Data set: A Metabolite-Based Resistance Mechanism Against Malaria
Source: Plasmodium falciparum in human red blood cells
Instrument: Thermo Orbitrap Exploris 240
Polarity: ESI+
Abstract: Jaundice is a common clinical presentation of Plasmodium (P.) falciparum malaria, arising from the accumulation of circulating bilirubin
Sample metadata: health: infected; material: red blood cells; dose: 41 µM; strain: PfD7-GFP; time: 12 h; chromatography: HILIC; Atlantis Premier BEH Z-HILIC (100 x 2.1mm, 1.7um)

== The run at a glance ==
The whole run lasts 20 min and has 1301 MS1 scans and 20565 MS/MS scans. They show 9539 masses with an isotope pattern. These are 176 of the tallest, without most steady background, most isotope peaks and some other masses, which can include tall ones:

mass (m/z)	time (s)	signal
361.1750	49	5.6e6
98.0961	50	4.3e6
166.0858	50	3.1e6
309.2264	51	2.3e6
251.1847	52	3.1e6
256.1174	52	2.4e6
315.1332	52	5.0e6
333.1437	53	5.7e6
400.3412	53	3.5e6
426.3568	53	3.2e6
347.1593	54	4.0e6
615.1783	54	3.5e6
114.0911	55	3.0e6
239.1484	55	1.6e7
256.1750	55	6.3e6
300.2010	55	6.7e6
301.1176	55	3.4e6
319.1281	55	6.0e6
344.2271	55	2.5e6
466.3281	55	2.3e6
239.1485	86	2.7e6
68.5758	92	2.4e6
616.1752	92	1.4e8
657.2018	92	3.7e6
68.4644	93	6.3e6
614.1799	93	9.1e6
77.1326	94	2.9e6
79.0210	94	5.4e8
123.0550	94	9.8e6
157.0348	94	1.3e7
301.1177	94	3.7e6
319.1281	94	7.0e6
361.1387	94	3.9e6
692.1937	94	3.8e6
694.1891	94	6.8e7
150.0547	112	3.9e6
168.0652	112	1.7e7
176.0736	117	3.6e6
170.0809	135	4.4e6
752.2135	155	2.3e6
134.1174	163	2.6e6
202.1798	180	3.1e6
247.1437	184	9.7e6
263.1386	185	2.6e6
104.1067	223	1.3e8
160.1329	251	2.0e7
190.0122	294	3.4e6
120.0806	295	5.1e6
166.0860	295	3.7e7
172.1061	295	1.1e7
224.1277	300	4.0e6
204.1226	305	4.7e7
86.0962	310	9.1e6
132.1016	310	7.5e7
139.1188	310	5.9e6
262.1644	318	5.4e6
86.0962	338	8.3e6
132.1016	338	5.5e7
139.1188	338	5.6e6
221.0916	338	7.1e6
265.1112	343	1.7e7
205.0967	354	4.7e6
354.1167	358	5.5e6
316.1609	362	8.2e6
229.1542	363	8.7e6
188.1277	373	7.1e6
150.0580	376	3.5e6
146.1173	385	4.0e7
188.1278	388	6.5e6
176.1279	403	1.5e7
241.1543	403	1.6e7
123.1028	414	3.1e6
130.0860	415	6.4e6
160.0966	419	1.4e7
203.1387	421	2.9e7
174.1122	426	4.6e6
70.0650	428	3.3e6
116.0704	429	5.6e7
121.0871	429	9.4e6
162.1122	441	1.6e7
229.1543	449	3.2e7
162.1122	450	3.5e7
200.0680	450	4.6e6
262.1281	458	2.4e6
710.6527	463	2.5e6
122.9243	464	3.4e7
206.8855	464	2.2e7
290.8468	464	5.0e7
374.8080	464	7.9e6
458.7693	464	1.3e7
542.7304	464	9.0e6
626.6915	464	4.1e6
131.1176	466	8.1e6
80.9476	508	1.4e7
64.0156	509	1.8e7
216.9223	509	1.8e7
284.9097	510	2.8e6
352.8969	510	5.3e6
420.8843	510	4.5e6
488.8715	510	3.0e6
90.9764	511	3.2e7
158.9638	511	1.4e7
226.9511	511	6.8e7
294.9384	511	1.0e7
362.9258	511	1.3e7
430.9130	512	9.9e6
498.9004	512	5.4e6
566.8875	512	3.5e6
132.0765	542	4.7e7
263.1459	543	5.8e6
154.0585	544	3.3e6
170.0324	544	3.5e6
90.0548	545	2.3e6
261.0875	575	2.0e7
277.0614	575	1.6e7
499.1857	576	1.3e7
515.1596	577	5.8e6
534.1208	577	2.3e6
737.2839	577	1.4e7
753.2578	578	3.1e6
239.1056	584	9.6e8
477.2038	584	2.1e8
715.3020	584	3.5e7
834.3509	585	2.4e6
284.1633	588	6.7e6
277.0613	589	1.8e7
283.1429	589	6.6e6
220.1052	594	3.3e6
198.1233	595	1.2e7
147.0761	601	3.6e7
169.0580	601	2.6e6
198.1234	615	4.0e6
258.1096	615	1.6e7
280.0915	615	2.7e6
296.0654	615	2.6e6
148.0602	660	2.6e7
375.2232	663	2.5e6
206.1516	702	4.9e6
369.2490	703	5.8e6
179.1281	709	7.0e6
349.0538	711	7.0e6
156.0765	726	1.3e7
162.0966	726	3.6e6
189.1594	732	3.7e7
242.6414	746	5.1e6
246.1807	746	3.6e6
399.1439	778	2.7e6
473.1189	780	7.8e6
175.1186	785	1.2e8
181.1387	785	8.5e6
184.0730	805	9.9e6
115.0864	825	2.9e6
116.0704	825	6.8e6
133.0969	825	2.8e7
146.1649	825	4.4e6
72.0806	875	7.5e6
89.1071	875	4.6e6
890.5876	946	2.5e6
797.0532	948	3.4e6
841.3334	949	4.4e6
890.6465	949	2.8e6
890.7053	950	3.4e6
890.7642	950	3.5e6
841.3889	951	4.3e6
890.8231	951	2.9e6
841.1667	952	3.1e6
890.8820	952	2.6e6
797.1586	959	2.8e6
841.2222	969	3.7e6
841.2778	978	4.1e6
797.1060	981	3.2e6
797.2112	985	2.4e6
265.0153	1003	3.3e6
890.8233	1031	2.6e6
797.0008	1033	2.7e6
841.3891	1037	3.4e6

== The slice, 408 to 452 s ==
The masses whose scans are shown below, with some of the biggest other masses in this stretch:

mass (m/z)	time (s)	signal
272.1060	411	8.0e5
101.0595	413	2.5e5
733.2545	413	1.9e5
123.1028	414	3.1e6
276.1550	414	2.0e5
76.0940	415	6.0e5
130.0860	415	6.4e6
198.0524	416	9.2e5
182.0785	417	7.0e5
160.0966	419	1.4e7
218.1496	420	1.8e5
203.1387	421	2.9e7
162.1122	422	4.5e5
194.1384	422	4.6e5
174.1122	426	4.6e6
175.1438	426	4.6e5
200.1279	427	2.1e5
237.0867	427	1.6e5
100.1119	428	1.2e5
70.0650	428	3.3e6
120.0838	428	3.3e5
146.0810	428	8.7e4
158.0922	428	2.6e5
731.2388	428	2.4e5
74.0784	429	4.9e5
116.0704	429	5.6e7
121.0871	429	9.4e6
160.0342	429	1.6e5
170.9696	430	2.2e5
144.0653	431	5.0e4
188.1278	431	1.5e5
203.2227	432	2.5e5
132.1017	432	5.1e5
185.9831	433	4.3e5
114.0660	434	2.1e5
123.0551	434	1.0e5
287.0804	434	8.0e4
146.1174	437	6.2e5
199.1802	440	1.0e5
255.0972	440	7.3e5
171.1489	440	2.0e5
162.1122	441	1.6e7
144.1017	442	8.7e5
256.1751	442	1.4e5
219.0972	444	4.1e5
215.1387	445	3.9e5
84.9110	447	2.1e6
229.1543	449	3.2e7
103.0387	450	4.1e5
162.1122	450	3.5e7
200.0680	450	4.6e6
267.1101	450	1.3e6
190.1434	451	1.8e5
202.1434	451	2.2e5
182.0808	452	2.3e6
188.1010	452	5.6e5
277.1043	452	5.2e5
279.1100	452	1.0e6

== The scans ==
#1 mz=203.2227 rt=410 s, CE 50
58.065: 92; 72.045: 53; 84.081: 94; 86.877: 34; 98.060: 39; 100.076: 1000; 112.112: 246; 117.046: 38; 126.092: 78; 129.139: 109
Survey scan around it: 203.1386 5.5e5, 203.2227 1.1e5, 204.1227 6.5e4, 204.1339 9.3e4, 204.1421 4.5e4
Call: Ion formula probably C10H27N4+. The spectrum may be mixed.

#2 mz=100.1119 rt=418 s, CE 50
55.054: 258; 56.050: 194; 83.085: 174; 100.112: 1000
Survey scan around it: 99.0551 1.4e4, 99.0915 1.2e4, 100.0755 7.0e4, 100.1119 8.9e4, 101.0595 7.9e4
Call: Tentatively Cyclohexylamine, NC1CCCCC1 (C6H13N, [M+H]+). (p = 0.59). Class: Organonitrogen compounds.
Peaks: m/z 100.112 C6H14N+ precursor; m/z 83.085 C6H11+ (loss of NH3); m/z 56.050 C3H6N+ (loss of C3H8); m/z 55.054 C4H7+ (loss of C2H7N)
Structure candidates for C6H13N [M+H]+, most likely first: Cyclohexylamine, NC1CCCCC1: 59%; not listed: 41%

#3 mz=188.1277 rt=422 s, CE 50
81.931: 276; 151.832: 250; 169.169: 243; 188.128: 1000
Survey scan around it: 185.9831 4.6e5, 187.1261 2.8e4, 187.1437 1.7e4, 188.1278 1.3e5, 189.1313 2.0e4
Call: Composition C9H18NO3+; not identified further. A better scan would help confirm this.

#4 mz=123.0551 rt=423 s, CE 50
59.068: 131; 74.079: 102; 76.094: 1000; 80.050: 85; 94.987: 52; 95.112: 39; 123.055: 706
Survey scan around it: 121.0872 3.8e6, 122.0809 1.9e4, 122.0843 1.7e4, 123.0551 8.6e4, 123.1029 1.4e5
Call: Ion formula probably C6H7N2O+. Much of the strong signal is not assigned to this ion. The spectrum may be mixed.

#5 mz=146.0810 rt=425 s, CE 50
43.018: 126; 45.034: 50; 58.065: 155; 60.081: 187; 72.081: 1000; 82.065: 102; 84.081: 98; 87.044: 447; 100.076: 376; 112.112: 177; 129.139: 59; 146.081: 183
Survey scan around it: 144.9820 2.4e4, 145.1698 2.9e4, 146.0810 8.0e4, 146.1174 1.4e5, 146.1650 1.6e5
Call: Ion C6H12NO3+, likely [M+H]+ of C6H11NO3; structure open. (p = 0.94). Class: Carboxylic acids and derivatives.
Peaks: m/z 146.081 C6H12NO3+ precursor; m/z 100.076 C5H10NO+ (loss of CH2O2); m/z 87.044 C4H7O2+ (loss of C2H5NO); m/z 84.081 C5H10N+ (loss of CH2O3); m/z 82.065 C5H8N+ (loss of CH2O2 + H2O); m/z 72.081 C4H10N+ (loss of C2H2O3); m/z 60.081 C3H10N+ (loss of C3H2O3); m/z 58.065 C3H8N+ (loss of C3H4O3); m/z 45.034 C2H5O+; m/z 43.018 C2H3O+

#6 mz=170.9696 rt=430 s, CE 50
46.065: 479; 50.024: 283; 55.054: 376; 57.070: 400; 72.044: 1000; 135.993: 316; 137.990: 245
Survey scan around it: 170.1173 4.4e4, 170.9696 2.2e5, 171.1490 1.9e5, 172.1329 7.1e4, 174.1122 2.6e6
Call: Not annotated.

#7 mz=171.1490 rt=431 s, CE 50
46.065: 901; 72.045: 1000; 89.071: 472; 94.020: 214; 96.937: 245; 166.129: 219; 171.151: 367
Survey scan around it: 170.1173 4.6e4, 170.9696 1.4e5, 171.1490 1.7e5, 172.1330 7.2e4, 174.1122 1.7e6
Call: [M+H]+ of C9H18N2O, probably 3-Cyclohexyl-1,1-dimethylurea, CN(C)C(=O)NC1CCCCC1. (p = 0.88). Class: Organic carbonic acids and derivatives.
Peaks: m/z 171.151 C9H19N2O+ precursor; m/z 89.071 C3H9N2O+ (loss of C6H10); m/z 72.045 C3H6NO+ (loss of C6H13N); m/z 46.065 C2H8N+
Structure candidates for C9H18N2O [M+H]+, most likely first: 3-Cyclohexyl-1,1-dimethylurea, CN(C)C(=O)NC1CCCCC1: 88%; not listed: 12%

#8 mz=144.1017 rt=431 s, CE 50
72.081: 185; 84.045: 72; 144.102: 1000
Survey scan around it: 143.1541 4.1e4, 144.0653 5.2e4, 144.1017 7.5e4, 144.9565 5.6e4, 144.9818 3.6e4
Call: Composition C7H14NO2+; not identified further. A better scan would help confirm this. (p = 0.97) The spectrum may be mixed.
Peaks: m/z 144.102 C7H14NO2+ precursor; m/z 84.045 C4H6NO+ (loss of C3H8O); m/z 72.081 C4H10N+ (loss of C3H4O2)

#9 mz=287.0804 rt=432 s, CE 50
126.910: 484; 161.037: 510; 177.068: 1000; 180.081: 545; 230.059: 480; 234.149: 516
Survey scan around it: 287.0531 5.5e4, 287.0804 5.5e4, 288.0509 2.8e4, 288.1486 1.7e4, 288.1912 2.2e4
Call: Ion formula probably C9H21O6P2+. A better scan would help confirm this. The spectrum may be mixed.

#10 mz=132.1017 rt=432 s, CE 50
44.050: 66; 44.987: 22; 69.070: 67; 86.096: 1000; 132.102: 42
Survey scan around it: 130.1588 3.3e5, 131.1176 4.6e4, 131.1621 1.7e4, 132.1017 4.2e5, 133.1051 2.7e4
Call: [M+H]+ of C6H13NO2; probably Leucine, CC(C)CC(N)C(=O)O or a near isomer. (p = 0.82). Class: Carboxylic acids and derivatives.
Peaks: m/z 132.102 C6H14NO2+ precursor; m/z 86.096 C5H12N+ (loss of CH2O2); m/z 69.070 C5H9+ (loss of CH5NO2); m/z 44.050 C2H6N+ (loss of C4H8O2)

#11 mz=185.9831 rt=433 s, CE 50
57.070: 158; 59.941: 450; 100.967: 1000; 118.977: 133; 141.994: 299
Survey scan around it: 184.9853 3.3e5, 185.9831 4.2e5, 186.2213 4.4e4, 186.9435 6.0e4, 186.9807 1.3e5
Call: Reads as inorganic or metal-containing ion. (p = 0.80)

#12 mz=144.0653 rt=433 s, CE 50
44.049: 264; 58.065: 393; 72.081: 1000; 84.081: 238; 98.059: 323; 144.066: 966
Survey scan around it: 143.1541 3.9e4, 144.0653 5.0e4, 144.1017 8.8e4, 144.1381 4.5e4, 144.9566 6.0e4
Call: Ion C6H10NO3+, likely [M+H]+ of C6H9NO3; structure open. (p = 0.93).
Peaks: m/z 144.066 C6H10NO3+ precursor; m/z 98.059 C5H8NO+ (loss of CH2O2); m/z 72.081 C4H10N+ (loss of C2O3); m/z 58.065 C3H8N+ (loss of C3H2O3); m/z 44.049 C2H6N+
Structure candidates for C6H9NO3 [M+H]+, most likely first: Trimethadione, CN1C(=O)OC(C)(C)C1=O: 38%; not listed: 62%

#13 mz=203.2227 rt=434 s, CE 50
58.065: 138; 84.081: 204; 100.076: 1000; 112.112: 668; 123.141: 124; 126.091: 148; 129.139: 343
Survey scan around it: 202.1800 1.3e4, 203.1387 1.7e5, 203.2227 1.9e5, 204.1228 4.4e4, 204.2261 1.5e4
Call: Composition C10H27N4+; not identified further. A better scan would help confirm this.

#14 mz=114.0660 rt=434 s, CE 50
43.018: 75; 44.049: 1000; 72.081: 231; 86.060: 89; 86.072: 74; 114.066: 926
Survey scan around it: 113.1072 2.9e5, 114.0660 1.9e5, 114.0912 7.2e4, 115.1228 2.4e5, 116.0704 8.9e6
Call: [M+H]+ of C4H7N3O, probably Creatinine, CN1CC(=O)NC1=N. (p = 0.87). Class: Carboxylic acids and derivatives.
Peaks: m/z 114.066 C4H8N3O+ precursor; m/z 86.072 C3H8N3+ (loss of CO); m/z 44.049 C2H6N+ (loss of C2H2N2O); m/z 43.018 C2H3O+ (loss of C2H5N3)
Structure candidates for C4H7N3O [M+H]+, most likely first: Creatinine, CN1CC(=O)NC1=N: 87%; not listed: 13%

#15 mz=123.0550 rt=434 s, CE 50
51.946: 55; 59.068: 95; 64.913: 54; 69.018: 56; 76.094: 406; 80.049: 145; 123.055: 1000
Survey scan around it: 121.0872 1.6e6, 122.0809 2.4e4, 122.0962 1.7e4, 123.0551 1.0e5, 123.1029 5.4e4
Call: Ion formula probably C6H7N2O+.

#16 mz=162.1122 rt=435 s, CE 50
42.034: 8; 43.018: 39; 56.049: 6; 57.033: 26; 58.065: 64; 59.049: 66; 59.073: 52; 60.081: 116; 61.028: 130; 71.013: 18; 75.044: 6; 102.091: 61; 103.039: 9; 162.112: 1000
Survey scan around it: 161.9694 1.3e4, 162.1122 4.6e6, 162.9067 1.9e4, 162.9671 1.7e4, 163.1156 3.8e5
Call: Tentatively (2-hydroxy-3-methoxy-3-oxopropyl)-trimethylazanium, COC(=O)C(O)C[N+](C)(C)C (C7H16NO3, [M]+). (p = 0.56). Class: Organonitrogen compounds.
Peaks: m/z 162.112 C7H16NO3+ precursor; m/z 103.039 C4H7O3+ (loss of C3H9N); m/z 102.091 C5H12NO+ (loss of C2H4O2); m/z 75.044 C3H7O2+ (loss of C4H9NO); m/z 71.013 C3H3O2+; m/z 61.028 C2H5O2+; m/z 60.081 C3H10N+; m/z 59.049 C3H7O+; m/z 58.065 C3H8N+; m/z 57.033 C3H5O+; m/z 56.049 C3H6N+; m/z 43.018 C2H3O+; m/z 42.034 C2H4N+
Structure candidates, most likely first: (2-hydroxy-3-methoxy-3-oxopropyl)-trimethylazanium, COC(=O)C(O)C[N+](C)(C)C as [M]+: 56%; (2-carboxy-2-methoxyethyl)-trimethylazanium, COC(C[N+](C)(C)C)C(=O)[O-] as [M]+: 19%; Carnitine, C[N+](C)(C)CC(O)CC(=O)O as [M]+: 5%; not listed: 20%

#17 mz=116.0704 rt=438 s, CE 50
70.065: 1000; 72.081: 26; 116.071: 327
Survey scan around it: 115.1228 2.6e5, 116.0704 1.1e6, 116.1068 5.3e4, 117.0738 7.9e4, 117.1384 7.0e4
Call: Best structure, with high confidence: Proline, O=C(O)C1CCCN1 (C5H9NO2, [M+H]+). (p = 0.96). Class: Carboxylic acids and derivatives.
Peaks: m/z 116.071 C5H10NO2+ precursor; m/z 70.065 C4H8N+ pyrrolinium (proline/pyrrolidine immonium)
Structure candidates for C5H9NO2 [M+H]+, most likely first: Proline, O=C(O)C1CCCN1: 96%; not listed: 4%

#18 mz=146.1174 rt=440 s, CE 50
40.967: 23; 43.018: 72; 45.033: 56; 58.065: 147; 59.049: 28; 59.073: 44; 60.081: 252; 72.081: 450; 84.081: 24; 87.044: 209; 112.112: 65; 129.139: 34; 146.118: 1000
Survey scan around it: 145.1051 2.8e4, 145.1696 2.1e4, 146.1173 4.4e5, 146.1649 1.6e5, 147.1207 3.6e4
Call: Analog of Valine betaine (CC(C)C(C(=O)[O-])[N+](C)(C)C); mass difference -14.0157, -CH2. (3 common, 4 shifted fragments) Formula C7H15NO2, [M+H]+. Probably one CH2 fewer (demethylated form or lower homolog); the site is not known. The link is tentative.
Peaks: m/z 146.118 C7H16NO2+ precursor; m/z 87.044 C4H7O2+ (loss of C3H9N); m/z 72.081 C4H10N+ (loss of C3H6O2); m/z 60.081 C3H10N+ (loss of C4H6O2); m/z 59.049 C3H7O+ (loss of C4H9NO); m/z 58.065 C3H8N+ (loss of C4H8O2); m/z 45.033 C2H5O+; m/z 43.018 C2H3O+

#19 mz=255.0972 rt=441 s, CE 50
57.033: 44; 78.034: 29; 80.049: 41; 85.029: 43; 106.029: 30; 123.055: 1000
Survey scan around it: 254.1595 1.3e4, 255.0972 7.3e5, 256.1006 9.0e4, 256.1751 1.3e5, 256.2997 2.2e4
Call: Level 2: Nicotinamide riboside | C11H15N2O5 | [M]+ | NC(=O)c1ccc[n+](C2OC(CO)C(O)C2O)c1 Stereochemistry is not determined. Belongs to Organic oxygen compounds / Organooxygen compounds.
Peaks: m/z 123.055 C6H7N2O+; m/z 106.029 C6H4NO+; m/z 85.029 C4H5O2+; m/z 80.049 C5H6N+; m/z 78.034 C5H4N+; m/z 57.033 C3H5O+

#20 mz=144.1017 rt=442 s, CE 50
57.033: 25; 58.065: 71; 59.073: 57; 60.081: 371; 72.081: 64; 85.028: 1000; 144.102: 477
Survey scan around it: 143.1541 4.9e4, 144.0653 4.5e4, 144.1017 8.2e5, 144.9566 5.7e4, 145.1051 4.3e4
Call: Composition C7H14NO2+; not identified further. (p = 1.00).
Peaks: m/z 144.102 C7H14NO2+ precursor; m/z 85.028 C4H5O2+ (loss of C3H9N); m/z 72.081 C4H10N+ (loss of C3H4O2); m/z 60.081 C3H10N+ (loss of C4H4O2); m/z 58.065 C3H8N+ (loss of C4H6O2)

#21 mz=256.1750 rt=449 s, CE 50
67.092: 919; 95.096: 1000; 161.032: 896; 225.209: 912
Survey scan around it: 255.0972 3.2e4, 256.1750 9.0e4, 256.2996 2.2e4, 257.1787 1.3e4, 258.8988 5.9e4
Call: Composition C10H26NO6+; not identified further. This ion alone may not settle the call. Much of the strong signal is not assigned to this ion.

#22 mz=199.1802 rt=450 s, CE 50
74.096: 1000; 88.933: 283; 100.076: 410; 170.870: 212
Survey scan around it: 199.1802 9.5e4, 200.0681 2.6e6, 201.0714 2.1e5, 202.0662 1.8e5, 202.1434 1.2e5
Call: Ion C11H23N2O+, likely [M+H]+ of C11H22N2O; structure open. (p = 0.89). Class: Organic carbonic acids and derivatives.
Peaks: m/z 100.076 C5H10NO+ (loss of C6H13N); m/z 74.096 C4H12N+
Structure candidates for C11H22N2O [M+H]+, most likely first: 3-cyclohexyl-1,1-diethylurea, CCN(CC)C(=O)NC1CCCCC1: 37%; not listed: 63%

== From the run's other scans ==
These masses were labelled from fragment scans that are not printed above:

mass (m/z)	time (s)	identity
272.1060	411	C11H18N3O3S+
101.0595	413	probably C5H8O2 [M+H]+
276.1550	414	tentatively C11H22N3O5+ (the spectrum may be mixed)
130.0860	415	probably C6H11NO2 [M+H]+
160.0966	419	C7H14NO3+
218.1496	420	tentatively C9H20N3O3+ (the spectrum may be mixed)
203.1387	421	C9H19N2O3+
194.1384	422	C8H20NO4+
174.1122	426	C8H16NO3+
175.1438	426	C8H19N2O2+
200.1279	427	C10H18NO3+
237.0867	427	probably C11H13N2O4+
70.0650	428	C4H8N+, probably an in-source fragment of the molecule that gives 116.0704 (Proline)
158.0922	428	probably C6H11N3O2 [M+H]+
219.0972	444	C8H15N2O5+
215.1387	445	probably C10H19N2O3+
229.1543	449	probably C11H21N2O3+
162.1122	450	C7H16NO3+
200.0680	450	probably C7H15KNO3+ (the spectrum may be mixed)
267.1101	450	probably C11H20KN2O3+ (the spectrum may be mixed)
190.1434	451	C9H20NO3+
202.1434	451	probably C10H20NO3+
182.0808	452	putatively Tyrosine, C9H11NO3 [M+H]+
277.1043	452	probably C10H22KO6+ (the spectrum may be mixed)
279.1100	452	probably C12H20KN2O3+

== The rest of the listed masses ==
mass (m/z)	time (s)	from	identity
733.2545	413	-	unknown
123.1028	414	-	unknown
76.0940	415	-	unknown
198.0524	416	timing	probably [M+K]+ of the molecule that gives 160.0966 (C7H13NO3)
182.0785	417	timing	probably [M+Na]+ of the molecule that gives 160.0966 (C7H13NO3)
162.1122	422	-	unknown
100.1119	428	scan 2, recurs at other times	tentatively Cyclohexylamine, C6H13N [M+H]+, usually a lab contaminant (perhaps background, or a peak's tail)
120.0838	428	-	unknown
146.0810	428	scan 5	probably C6H11NO3 [M+H]+
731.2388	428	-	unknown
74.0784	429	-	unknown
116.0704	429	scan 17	Proline, C5H9NO2 [M+H]+
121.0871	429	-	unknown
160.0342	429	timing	probably [M+2Na-H]+ of the molecule that gives 116.0704 (Proline)
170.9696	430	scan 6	unknown
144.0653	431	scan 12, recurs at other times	probably C6H9NO3 [M+H]+ (perhaps background, or a peak's tail)
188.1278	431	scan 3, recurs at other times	probably C9H18NO3+ (perhaps background, or a peak's tail)
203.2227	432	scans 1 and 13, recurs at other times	tentatively C10H27N4+ (the spectrum may be mixed) (perhaps background, or a peak's tail)
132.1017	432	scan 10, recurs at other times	likely Leucine or an isomer, C6H13NO2 [M+H]+ (perhaps background, or a peak's tail)
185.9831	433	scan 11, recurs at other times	probably an inorganic or metal-containing ion (perhaps background, or a peak's tail)
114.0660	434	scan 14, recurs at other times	likely Creatinine, C4H7N3O [M+H]+ (perhaps background, or a peak's tail)
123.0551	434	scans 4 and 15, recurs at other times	tentatively C6H7N2O+ (the spectrum may be mixed) (perhaps background, or a peak's tail)
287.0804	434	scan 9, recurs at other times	tentatively C9H21O6P2+ (the spectrum may be mixed) (perhaps background, or a peak's tail)
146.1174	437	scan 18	probably C7H15NO2 [M+H]+
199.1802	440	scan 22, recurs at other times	probably C11H22N2O [M+H]+ (perhaps background, or a peak's tail)
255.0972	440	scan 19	putatively Nicotinamide riboside, C11H15N2O5 [M]+
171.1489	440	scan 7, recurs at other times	likely 3-Cyclohexyl-1,1-dimethylurea, C9H18N2O [M+H]+ (perhaps background, or a peak's tail)
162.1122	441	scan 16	tentatively (2-hydroxy-3-methoxy-3-oxopropyl)-trimethylazanium, C7H16NO3 [M]+
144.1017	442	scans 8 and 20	probably C7H14NO2+ (the spectrum may be mixed)
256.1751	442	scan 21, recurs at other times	probably C10H26NO6+ (the spectrum may be mixed) (perhaps background, or a peak's tail)
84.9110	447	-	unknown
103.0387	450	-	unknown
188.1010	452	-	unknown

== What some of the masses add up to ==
- At 419 s, 3 masses probably come from one molecule, C7H13NO3: 160.0966 [M+H]+, 182.0785 [M+Na]+ and 198.0524 [M+K]+.
- At 429 s, 3 masses probably come from one molecule, Proline (C5H9NO2): 116.0704 [M+H]+, 160.0342 [M+2Na-H]+ and 70.0650 fragment.